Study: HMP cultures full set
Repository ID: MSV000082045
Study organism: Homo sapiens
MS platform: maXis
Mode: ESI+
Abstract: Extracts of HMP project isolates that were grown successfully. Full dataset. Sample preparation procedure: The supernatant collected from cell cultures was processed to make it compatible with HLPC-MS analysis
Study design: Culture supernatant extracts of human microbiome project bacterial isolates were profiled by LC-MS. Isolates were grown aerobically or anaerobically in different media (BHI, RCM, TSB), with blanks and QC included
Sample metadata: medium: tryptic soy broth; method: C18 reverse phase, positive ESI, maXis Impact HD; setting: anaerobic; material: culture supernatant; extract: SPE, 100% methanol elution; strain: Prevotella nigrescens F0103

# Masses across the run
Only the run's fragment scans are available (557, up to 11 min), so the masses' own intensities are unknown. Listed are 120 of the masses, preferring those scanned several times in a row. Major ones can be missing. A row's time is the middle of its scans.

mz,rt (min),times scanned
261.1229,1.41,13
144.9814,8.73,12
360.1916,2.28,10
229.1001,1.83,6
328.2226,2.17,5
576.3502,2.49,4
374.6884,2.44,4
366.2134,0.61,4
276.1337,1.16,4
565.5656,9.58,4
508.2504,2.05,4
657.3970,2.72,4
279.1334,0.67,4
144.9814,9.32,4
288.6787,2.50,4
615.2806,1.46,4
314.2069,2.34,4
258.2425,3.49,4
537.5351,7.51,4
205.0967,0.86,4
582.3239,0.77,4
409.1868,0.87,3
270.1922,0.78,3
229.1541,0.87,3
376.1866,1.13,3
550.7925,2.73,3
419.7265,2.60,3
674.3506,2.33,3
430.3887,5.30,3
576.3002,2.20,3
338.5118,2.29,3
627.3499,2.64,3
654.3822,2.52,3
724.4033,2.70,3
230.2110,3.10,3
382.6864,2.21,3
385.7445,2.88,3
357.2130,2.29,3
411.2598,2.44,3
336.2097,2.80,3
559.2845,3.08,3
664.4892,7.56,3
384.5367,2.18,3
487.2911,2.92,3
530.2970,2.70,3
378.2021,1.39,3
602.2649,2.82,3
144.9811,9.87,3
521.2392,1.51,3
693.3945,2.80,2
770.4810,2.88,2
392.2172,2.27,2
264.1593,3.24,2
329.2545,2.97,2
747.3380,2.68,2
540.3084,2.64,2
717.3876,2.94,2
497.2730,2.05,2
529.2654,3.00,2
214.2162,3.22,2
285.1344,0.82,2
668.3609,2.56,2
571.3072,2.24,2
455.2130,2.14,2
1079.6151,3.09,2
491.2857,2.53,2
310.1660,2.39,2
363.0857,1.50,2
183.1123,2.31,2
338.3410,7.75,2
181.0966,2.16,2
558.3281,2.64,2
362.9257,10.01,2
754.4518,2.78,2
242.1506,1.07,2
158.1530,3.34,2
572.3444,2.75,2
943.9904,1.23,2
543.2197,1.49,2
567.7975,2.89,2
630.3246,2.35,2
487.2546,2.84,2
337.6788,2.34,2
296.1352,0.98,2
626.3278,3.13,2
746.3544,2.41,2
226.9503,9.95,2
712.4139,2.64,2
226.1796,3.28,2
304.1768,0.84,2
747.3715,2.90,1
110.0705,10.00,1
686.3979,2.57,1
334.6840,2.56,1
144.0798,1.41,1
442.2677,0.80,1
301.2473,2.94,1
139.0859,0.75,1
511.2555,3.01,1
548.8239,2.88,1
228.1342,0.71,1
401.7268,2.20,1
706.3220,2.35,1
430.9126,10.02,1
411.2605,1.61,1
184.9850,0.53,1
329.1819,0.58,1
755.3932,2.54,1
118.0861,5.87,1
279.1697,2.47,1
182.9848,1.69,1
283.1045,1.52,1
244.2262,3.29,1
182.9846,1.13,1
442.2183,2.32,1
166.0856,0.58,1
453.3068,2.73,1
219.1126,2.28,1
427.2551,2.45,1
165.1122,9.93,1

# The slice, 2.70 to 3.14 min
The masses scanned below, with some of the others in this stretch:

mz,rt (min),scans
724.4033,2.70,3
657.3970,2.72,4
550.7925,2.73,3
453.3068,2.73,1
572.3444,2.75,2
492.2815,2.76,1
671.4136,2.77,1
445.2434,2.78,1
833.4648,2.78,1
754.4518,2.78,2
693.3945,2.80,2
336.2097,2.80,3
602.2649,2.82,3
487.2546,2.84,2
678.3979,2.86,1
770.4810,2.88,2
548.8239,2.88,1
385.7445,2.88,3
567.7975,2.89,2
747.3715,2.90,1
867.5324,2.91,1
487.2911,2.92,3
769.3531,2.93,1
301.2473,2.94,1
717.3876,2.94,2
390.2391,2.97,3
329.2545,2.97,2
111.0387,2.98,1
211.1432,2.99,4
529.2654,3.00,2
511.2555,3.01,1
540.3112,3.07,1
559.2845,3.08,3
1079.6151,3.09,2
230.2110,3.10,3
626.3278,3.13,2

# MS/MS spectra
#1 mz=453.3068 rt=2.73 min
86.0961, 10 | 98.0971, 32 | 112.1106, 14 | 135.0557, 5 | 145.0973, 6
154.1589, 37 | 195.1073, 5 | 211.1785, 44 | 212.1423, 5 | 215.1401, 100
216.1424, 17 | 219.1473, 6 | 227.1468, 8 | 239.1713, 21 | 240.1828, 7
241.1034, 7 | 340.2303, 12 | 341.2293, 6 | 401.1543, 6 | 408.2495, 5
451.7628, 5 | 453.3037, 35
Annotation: Ion formula probably C23H41N4O5+. This scan alone may not settle the call.
Peaks: m/z 86.0961 C5H12N+ | m/z 98.0971 C6H12N+ | m/z 112.1106 C7H14N+ | m/z 135.0557 C7H7N2O+ | m/z 145.0973 C6H13N2O2+ | m/z 154.1589 C10H20N+ | m/z 195.1073 C5H15N4O4+ | m/z 211.1785 C12H23N2O+ | m/z 212.1423 C15H18N+ | m/z 215.1401 C13H17N3+• | m/z 219.1473 C13H19N2O+ | m/z 239.1713 C8H23N4O4+ | m/z 341.2293 C19H33O5+ | m/z 408.2495 C21H34N3O5+ (loss of C2H7N) | m/z 453.3037 C23H41N4O5+ (precursor)

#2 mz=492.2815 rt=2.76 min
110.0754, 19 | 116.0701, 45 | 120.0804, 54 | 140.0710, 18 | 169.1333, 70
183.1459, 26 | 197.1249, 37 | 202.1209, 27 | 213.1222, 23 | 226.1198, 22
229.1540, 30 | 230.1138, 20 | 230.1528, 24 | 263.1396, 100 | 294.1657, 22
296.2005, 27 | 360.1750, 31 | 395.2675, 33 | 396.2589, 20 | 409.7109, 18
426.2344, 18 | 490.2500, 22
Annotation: Ion formula C24H38N5O6+; adduct and structure open. This scan alone may not settle the call.
Peaks: m/z 116.0701 C5H10NO2+ | m/z 120.0804 C8H10N+ | m/z 140.0710 C7H10NO2+ | m/z 169.1333 C9H17N2O+ | m/z 197.1249 C5H17N4O4+ | m/z 213.1222 C10H17N2O3+ | m/z 229.1540 C11H21N2O3+ | m/z 230.1138 C9H16N3O4+ | m/z 230.1528 C15H20NO+ | m/z 263.1396 C14H19N2O3+ | m/z 294.1657 C11H24N3O6+ | m/z 296.2005 C20H26NO+ | m/z 396.2589 C19H34N5O4+ (loss of C5H4O2)

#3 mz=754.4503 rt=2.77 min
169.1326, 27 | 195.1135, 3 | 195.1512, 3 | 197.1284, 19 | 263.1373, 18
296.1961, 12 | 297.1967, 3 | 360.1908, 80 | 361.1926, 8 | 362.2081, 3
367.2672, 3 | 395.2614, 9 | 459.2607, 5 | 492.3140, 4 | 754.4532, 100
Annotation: C39H60N7O8+; most likely C39H59N7O8 as [M+H]+. No structure assigned. Class: Polypeptides.
Candidates for C39H59N7O8 [M+H]+, with the chance of each: CC(C)C(N)C(=O)N1CCCC1C(=O)NC(C(=O)NC(C(=O)N1CCCC1C(=O)N1CCCC1C(=O)NC(Cc1ccccc1)C(=O)O)C(C)C)C(C)C (in silico) (12%) | other (88%)
Peaks: m/z 169.1326 C9H17N2O+ | m/z 195.1135 C10H15N2O2+ | m/z 197.1284 C10H17N2O2+ | m/z 263.1373 C14H19N2O3+ | m/z 296.1961 C15H26N3O3+ | m/z 754.4532 C39H60N7O8+ (precursor)

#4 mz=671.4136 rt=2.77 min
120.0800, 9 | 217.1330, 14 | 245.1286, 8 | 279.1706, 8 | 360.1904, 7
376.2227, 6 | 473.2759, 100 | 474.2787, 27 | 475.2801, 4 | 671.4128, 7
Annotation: [M+H]+ of C35H54N6O7; a weak lead is CC(C)CC(NC(=O)C(Cc1ccccc1)NC(=O)C1CCCN1C(=O)C1CCCN1C(=O)C(NC(=O)C(N)C(C)C)C(C)C)C(=O)O or something close to it. Class: Polypeptides.
Peaks: m/z 120.0800 C8H10N+ | m/z 217.1330 C13H17N2O+ | m/z 245.1286 C14H17N2O2+ | m/z 279.1706 C15H23N2O3+ | m/z 360.1904 C19H26N3O4+ | m/z 376.2227 C20H30N3O4+ | m/z 473.2759 C25H37N4O5+ | m/z 671.4128 C35H55N6O7+ (precursor)

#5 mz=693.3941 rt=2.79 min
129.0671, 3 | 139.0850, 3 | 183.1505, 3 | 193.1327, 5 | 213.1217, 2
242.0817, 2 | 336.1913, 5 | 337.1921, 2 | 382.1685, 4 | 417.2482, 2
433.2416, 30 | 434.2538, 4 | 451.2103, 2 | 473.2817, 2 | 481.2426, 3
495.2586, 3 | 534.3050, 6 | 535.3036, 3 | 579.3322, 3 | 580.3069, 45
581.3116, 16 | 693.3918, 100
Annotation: Appears at about the same time as scan 4, and together they fit one molecule, C35H54N6O7, as [M+H]+ there and [M+Na]+ here. [M+Na]+ of C35H54N6O7; a weak lead is CC(C)CC(NC(=O)C(Cc1ccccc1)NC(=O)C1CCCN1C(=O)C1CCCN1C(=O)C(NC(=O)C(N)C(C)C)C(C)C)C(=O)O or something close to it. Class: Polypeptides. This ion alone may not settle the call.
Peaks: m/z 193.1327 C11H17N2O+ | m/z 242.0817 C14H12NO3+ | m/z 693.3918 C35H54N6NaO7+ (precursor)

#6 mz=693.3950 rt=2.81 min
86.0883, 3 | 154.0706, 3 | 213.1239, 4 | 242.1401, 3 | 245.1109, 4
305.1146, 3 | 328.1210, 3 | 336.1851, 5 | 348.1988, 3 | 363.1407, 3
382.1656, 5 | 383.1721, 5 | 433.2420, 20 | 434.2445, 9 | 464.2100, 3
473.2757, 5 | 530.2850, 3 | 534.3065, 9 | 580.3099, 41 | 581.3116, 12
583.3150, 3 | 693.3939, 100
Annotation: Elutes with scan 4, and together they fit one molecule, C35H54N6O7, as [M+H]+ there and [M+Na]+ here. The ion is then C35H54N6NaO7+.
Peaks: m/z 242.1401 C13H16N5+ | m/z 328.1210 C10H19N5NaO6+ | m/z 693.3939 C35H54N6NaO7+ (precursor)

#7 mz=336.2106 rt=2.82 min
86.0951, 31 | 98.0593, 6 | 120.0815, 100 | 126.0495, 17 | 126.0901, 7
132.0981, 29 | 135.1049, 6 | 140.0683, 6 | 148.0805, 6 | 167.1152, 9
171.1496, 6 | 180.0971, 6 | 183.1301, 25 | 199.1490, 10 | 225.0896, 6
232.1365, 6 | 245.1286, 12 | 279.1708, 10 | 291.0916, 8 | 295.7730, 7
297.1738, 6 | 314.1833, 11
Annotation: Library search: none. Formula candidates: C19H31NO2P+ 0.08. By mass alone: 171.1496 C9H19N2O+, 120.0815 C8H10N+, 86.0951 C5H12N+.

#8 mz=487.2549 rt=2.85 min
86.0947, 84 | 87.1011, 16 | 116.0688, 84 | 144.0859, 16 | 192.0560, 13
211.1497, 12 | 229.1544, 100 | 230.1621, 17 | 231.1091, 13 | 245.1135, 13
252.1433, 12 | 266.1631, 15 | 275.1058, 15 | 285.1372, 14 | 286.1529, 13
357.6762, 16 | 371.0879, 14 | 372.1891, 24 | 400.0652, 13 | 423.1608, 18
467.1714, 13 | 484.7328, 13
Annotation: C25H35N4O6+; most likely C25H34N4O6 as [M+H]+. No structure assigned. Class: Polypeptides. This scan alone may not settle the call.
Candidates for C25H34N4O6 [M+H]+, with the chance of each: CC(C)CC(NC(=O)C(Cc1ccccc1)NC(=O)C1CCC(=O)N1)C(=O)N1CCCC1C(=O)O (in silico) (8%) | CCC(C)C(NC(=O)C(Cc1ccccc1)NC(=O)C1CCC(=O)N1)C(=O)N1CCCC1C(=O)O (in silico) (5%) | other (87%)
Peaks: m/z 229.1544 C11H21N2O3+ | m/z 231.1091 C8H15N4O4+ | m/z 245.1135 C10H17N2O5+ | m/z 252.1433 C10H22NO6+ | m/z 266.1631 C17H20N3+ | m/z 285.1372 C17H19NO3+• | m/z 286.1529 C16H20N3O2+ | m/z 372.1891 C20H26N3O4+

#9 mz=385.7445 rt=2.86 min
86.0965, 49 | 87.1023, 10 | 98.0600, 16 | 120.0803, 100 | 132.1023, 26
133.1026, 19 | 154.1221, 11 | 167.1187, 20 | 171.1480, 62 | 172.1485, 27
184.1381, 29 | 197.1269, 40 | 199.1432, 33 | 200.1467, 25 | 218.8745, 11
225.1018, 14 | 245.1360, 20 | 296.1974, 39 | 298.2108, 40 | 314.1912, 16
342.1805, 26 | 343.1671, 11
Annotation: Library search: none. Formula: undetermined. By mass alone: 167.1187 C9H15N2O+, 132.1023 C6H14NO2+, 120.0803 C8H10N+, 86.0965 C5H12N+.

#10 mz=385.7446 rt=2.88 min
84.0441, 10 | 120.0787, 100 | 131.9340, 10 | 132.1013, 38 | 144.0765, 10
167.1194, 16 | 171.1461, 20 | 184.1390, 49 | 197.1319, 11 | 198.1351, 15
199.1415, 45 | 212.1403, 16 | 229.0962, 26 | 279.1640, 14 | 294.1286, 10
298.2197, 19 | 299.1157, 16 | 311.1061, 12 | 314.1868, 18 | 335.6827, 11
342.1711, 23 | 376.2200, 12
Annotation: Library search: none. Formula: undetermined. By mass alone: 84.0441 C4H6NO+.

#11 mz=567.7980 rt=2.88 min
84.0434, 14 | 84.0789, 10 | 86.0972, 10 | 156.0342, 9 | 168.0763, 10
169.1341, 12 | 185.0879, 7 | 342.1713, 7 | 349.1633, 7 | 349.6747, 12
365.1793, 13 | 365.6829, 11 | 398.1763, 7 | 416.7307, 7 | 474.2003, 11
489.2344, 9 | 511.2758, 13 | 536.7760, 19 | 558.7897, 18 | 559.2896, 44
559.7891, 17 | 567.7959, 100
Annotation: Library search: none. Formula: undetermined. By mass alone: 169.1341 C9H17N2O+, 86.0972 C5H12N+.

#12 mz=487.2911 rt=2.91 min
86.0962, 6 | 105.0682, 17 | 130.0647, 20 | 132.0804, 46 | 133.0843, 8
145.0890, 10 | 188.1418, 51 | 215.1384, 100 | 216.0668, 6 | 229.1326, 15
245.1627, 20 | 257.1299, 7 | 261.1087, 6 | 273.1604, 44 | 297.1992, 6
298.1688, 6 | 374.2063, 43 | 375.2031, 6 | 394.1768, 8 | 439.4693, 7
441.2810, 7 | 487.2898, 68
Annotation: C26H39N4O5+; most likely C26H38N4O5 as [M+H]+. No structure assigned.
Peaks: m/z 86.0962 C5H12N+ | m/z 130.0647 C9H8N+ | m/z 132.0804 C9H10N+ | m/z 145.0890 C10H11N+• | m/z 188.1418 C13H18N+ | m/z 215.1384 C10H19N2O3+ | m/z 229.1326 C14H17N2O+ | m/z 245.1627 C15H21N2O+ | m/z 257.1299 C20H17+ | m/z 273.1604 C16H21N2O2+ | m/z 374.2063 C20H28N3O4+ | m/z 487.2898 C26H39N4O5+ (precursor)

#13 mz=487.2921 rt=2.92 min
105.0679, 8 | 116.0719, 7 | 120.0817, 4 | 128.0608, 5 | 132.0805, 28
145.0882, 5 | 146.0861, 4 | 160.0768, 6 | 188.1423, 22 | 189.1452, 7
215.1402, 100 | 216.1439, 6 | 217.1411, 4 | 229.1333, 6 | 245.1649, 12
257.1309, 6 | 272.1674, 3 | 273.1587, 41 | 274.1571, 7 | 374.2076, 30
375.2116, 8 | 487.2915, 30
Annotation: C26H39N4O5+; most likely C26H38N4O5 as [M+H]+. No structure assigned.
Peaks: m/z 132.0805 C9H10N+ | m/z 188.1423 C13H18N+ | m/z 215.1402 C13H17N3+• | m/z 229.1333 C14H17N2O+ | m/z 245.1649 C15H21N2O+ | m/z 257.1309 C20H17+ | m/z 273.1587 C16H21N2O2+ | m/z 487.2915 C26H39N4O5+ (precursor)

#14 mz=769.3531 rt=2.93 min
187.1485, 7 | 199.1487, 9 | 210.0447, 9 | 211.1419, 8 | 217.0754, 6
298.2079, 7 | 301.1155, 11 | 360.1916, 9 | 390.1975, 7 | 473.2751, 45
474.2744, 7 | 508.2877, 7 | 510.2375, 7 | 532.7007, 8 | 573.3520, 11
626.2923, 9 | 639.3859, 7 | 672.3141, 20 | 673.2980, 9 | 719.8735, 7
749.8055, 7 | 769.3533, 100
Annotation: C39H50N6NaO9+; most likely C39H50N6O9 as [M+Na]+. No structure assigned. Class: Polypeptides. This ion alone may not settle the call.
Peaks: m/z 187.1485 C14H19+ | m/z 199.1487 C15H19+ | m/z 217.0754 C15H9N2+ | m/z 769.3533 C39H50N6NaO9+ (precursor)

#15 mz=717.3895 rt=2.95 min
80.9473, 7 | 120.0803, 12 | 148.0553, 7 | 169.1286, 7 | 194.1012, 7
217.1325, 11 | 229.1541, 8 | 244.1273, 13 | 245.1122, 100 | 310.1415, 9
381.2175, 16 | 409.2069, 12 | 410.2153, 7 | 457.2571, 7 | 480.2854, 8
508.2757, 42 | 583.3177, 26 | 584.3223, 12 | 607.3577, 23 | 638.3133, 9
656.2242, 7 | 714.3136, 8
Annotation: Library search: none. Formula: undetermined. By mass alone: 120.0803 C8H10N+.

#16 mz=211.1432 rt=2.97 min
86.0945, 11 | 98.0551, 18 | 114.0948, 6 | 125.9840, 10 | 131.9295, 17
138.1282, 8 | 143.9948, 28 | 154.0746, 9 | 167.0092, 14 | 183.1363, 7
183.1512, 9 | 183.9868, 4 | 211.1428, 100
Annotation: Ion formula probably C11H19N2O2+.

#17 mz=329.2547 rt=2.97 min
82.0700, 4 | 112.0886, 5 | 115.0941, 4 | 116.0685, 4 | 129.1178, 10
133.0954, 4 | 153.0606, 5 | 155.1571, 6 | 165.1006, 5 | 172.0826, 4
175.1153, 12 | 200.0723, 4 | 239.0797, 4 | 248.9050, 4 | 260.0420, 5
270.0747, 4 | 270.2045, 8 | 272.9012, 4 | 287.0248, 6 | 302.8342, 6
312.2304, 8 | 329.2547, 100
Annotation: Ion formula probably C16H33N4O3+. This scan alone may not settle the call.

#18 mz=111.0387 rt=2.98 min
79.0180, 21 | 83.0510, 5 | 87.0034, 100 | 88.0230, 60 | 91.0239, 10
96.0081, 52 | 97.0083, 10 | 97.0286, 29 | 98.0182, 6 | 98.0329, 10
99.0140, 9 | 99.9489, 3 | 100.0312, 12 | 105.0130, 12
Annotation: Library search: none. Formula: undetermined.

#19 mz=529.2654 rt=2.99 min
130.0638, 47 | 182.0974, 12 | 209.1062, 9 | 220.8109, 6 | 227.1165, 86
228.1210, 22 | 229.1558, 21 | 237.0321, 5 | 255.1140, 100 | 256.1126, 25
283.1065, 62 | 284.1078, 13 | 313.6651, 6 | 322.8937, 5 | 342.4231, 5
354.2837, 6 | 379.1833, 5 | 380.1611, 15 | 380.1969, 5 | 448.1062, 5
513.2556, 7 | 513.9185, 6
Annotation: Ion formula probably C27H37N4O7+. This ion alone may not settle the call.
Peaks: m/z 130.0638 C9H8N+ | m/z 209.1062 C14H13N2+ | m/z 227.1165 C14H15N2O+ | m/z 255.1140 C15H15N2O2+ | m/z 283.1065 C16H15N2O3+ | m/z 379.1833 C19H27N2O6+ | m/z 380.1969 C22H26N3O3+

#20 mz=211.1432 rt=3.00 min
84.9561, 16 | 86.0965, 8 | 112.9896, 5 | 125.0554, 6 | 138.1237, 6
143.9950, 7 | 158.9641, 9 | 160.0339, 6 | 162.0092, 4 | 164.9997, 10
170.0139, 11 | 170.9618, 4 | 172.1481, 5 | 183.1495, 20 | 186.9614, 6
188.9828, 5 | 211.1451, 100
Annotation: Ion formula C11H19N2O2+; adduct and structure open. This scan alone may not settle the call.

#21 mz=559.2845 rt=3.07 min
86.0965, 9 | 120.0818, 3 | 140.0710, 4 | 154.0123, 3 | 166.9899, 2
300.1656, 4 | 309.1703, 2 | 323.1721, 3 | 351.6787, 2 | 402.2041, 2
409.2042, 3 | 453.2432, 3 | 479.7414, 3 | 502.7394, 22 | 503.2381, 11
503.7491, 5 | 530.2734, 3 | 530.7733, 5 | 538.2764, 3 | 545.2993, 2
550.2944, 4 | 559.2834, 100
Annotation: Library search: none. Formula: undetermined. By mass alone: 140.0710 C7H10NO2+, 86.0965 C5H12N+.

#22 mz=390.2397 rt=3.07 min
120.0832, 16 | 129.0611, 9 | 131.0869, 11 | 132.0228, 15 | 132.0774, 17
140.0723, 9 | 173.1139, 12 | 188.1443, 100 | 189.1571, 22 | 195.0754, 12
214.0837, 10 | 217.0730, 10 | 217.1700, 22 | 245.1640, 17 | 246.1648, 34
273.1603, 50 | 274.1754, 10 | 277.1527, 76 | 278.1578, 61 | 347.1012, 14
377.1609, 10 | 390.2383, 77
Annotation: Ion formula probably C21H32N3O4+. This scan alone may not settle the call.
Peaks: m/z 188.1443 C13H18N+ | m/z 195.0754 C9H11N2O3+ | m/z 217.1700 C14H21N2+ | m/z 245.1640 C15H21N2O+ | m/z 273.1603 C16H21N2O2+ | m/z 274.1754 C12H24N3O4+ | m/z 277.1527 C15H21N2O3+ | m/z 390.2383 C21H32N3O4+ (precursor)

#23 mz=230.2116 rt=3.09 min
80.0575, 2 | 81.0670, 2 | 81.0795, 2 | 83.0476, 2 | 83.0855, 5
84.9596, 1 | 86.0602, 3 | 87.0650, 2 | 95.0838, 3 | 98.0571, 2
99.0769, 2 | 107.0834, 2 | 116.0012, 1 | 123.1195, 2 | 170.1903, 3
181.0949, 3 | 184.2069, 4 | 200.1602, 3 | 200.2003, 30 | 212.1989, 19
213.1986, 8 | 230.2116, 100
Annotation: C13H28NO2+; most likely C13H27NO2 as [M+H]+. No structure assigned. This scan alone may not settle the call.
Peaks: m/z 83.0476 C5H7O+ | m/z 83.0855 C6H11+ | m/z 86.0602 C4H8NO+ | m/z 170.1903 C11H24N+ (loss of C2H4O2) | m/z 200.2003 C12H26NO+ (loss of CH2O) | m/z 212.1989 C13H26NO+ (loss of H2O) | m/z 230.2116 C13H28NO2+ (precursor)

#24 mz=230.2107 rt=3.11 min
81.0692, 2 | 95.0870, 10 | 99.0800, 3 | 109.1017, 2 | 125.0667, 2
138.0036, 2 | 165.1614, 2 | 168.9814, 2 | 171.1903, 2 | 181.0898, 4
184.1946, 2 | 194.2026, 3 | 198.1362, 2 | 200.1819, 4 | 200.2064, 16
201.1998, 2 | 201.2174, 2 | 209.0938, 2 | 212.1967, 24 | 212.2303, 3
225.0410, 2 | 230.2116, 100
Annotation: Ion formula probably C13H28NO2+.

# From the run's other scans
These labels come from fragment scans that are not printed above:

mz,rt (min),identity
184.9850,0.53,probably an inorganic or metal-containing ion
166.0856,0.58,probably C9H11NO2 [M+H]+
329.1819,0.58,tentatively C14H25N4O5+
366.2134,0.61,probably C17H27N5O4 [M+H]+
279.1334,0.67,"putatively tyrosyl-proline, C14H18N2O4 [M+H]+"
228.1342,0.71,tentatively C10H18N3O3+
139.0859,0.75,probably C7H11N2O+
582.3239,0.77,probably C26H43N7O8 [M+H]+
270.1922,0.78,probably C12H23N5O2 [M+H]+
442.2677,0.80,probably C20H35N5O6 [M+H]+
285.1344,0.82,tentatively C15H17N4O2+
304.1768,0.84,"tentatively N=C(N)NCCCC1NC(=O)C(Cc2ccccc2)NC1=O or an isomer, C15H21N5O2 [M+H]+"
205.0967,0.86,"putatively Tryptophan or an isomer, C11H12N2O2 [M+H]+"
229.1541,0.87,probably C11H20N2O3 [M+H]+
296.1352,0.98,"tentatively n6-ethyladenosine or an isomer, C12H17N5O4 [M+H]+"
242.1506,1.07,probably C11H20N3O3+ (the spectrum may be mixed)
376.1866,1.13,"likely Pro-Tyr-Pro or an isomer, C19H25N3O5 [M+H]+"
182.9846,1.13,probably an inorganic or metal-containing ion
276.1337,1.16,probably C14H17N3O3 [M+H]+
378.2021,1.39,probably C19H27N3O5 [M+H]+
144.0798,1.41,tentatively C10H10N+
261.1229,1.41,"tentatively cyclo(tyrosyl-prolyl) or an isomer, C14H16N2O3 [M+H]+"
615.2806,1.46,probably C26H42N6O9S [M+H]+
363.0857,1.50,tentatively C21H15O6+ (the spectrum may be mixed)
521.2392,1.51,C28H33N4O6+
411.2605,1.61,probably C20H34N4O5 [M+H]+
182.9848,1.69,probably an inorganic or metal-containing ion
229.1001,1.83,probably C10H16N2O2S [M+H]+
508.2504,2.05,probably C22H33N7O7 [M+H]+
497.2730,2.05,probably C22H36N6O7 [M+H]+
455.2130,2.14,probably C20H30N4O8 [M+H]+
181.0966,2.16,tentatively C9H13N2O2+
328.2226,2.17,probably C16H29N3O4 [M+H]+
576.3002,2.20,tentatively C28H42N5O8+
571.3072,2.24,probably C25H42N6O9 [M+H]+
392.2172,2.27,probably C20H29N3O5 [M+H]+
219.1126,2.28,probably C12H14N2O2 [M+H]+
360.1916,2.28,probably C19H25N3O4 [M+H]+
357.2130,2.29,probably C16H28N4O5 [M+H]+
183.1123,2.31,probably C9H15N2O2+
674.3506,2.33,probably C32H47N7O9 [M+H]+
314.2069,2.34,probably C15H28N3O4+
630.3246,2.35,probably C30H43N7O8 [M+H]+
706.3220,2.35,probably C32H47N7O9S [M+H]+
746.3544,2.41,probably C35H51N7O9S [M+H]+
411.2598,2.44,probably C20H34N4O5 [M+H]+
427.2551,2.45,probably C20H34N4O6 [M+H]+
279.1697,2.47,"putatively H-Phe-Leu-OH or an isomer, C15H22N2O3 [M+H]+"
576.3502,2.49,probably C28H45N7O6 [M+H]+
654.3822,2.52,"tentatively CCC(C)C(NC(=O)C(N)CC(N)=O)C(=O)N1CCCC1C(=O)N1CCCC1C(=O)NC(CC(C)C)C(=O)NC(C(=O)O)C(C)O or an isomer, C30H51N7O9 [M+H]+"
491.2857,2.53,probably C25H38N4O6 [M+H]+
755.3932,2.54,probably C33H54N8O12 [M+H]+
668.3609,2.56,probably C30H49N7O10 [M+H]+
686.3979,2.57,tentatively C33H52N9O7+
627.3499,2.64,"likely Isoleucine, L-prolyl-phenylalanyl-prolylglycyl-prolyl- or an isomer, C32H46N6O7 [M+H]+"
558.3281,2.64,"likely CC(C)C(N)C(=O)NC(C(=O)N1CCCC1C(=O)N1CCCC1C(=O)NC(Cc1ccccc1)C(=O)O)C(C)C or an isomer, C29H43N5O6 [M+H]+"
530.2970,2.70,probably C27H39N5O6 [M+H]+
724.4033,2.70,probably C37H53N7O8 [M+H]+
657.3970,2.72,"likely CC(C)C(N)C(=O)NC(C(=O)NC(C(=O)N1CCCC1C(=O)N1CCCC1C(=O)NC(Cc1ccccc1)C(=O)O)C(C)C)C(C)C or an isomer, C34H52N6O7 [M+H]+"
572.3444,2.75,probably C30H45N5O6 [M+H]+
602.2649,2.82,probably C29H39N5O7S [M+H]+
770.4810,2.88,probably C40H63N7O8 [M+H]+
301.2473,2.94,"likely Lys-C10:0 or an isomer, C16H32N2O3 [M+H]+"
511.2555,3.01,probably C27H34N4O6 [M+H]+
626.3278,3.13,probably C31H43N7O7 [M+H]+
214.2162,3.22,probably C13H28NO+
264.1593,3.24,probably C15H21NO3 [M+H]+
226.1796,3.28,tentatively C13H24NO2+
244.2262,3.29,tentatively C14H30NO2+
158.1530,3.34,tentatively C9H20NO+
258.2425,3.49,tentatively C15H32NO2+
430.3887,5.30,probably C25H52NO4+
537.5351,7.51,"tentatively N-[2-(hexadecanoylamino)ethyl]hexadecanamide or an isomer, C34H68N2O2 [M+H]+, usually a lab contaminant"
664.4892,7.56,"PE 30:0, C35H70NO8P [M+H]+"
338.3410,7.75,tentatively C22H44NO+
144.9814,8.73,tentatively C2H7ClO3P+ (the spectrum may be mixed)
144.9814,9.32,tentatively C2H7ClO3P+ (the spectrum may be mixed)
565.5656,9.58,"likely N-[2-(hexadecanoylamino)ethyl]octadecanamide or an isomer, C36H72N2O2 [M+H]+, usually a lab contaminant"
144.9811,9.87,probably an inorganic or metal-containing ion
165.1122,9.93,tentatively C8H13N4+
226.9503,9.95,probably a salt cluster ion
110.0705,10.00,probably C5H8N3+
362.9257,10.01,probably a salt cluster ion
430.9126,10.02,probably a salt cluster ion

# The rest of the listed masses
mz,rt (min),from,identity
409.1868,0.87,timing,probably [2M+H]+ of the molecule that gives 205.0967 (putatively Tryptophan or an isomer)
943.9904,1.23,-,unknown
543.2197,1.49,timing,probably [2M+Na]+ of the molecule that gives 261.1229 (tentatively cyclo(tyrosyl-prolyl) or an isomer)
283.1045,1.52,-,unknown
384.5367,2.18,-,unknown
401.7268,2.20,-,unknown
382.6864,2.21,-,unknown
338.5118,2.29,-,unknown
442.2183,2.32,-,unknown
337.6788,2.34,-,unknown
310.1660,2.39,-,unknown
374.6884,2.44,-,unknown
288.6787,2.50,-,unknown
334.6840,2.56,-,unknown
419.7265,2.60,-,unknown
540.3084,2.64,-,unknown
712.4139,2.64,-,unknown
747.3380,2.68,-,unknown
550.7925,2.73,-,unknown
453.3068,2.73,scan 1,tentatively C23H41N4O5+
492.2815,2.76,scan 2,probably C24H38N5O6+
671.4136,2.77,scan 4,"tentatively CC(C)CC(NC(=O)C(Cc1ccccc1)NC(=O)C1CCCN1C(=O)C1CCCN1C(=O)C(NC(=O)C(N)C(C)C)C(C)C)C(=O)O or an isomer, C35H54N6O7 [M+H]+"
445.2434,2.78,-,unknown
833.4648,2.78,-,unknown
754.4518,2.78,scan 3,probably C39H59N7O8 [M+H]+
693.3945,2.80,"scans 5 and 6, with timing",probably [M+Na]+ of the molecule that gives 671.4136 (C35H54N6O7)
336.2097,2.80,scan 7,unknown
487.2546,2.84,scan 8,probably C25H34N4O6 [M+H]+
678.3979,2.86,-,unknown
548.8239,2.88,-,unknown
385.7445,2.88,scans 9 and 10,unknown
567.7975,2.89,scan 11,unknown
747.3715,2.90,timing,probably [M+H]+ of the molecule that gives 769.3531 (C39H50N6O9)
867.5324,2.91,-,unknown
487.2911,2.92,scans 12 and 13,probably C26H38N4O5 [M+H]+
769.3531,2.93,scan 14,probably C39H50N6O9 [M+Na]+
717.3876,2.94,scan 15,unknown
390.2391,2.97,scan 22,tentatively C21H32N3O4+
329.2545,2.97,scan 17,tentatively C16H33N4O3+
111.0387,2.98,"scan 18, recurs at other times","unknown (perhaps background, or a peak's tail)"
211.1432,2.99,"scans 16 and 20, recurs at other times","tentatively C11H19N2O2+ (perhaps background, or a peak's tail)"
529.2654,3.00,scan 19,tentatively C27H37N4O7+
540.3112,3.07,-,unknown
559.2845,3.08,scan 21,unknown
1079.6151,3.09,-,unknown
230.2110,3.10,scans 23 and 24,probably C13H27NO2 [M+H]+
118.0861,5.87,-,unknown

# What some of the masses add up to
- At 0.86 min, 2 masses probably come from one molecule, putatively Tryptophan or an isomer (C11H12N2O2): 205.0967 [M+H]+ and 409.1868 [2M+H]+.
- At 1.41 min, 2 masses probably come from one molecule, tentatively cyclo(tyrosyl-prolyl) or an isomer (C14H16N2O3): 261.1229 [M+H]+ and 543.2197 [2M+Na]+.
- At 2.77 min, 2 masses probably come from one molecule, tentatively CC(C)CC(NC(=O)C(Cc1ccccc1)NC(=O)C1CCCN1C(=O)C1CCCN1C(=O)C(NC(=O)C(N)C(C)C)C(C)C)C(=O)O or an isomer (C35H54N6O7): 671.4136 [M+H]+ and 693.3945 [M+Na]+.
- At 2.93 min, 2 masses probably come from one molecule, C39H50N6O9: 769.3531 [M+Na]+ and 747.3715 [M+H]+.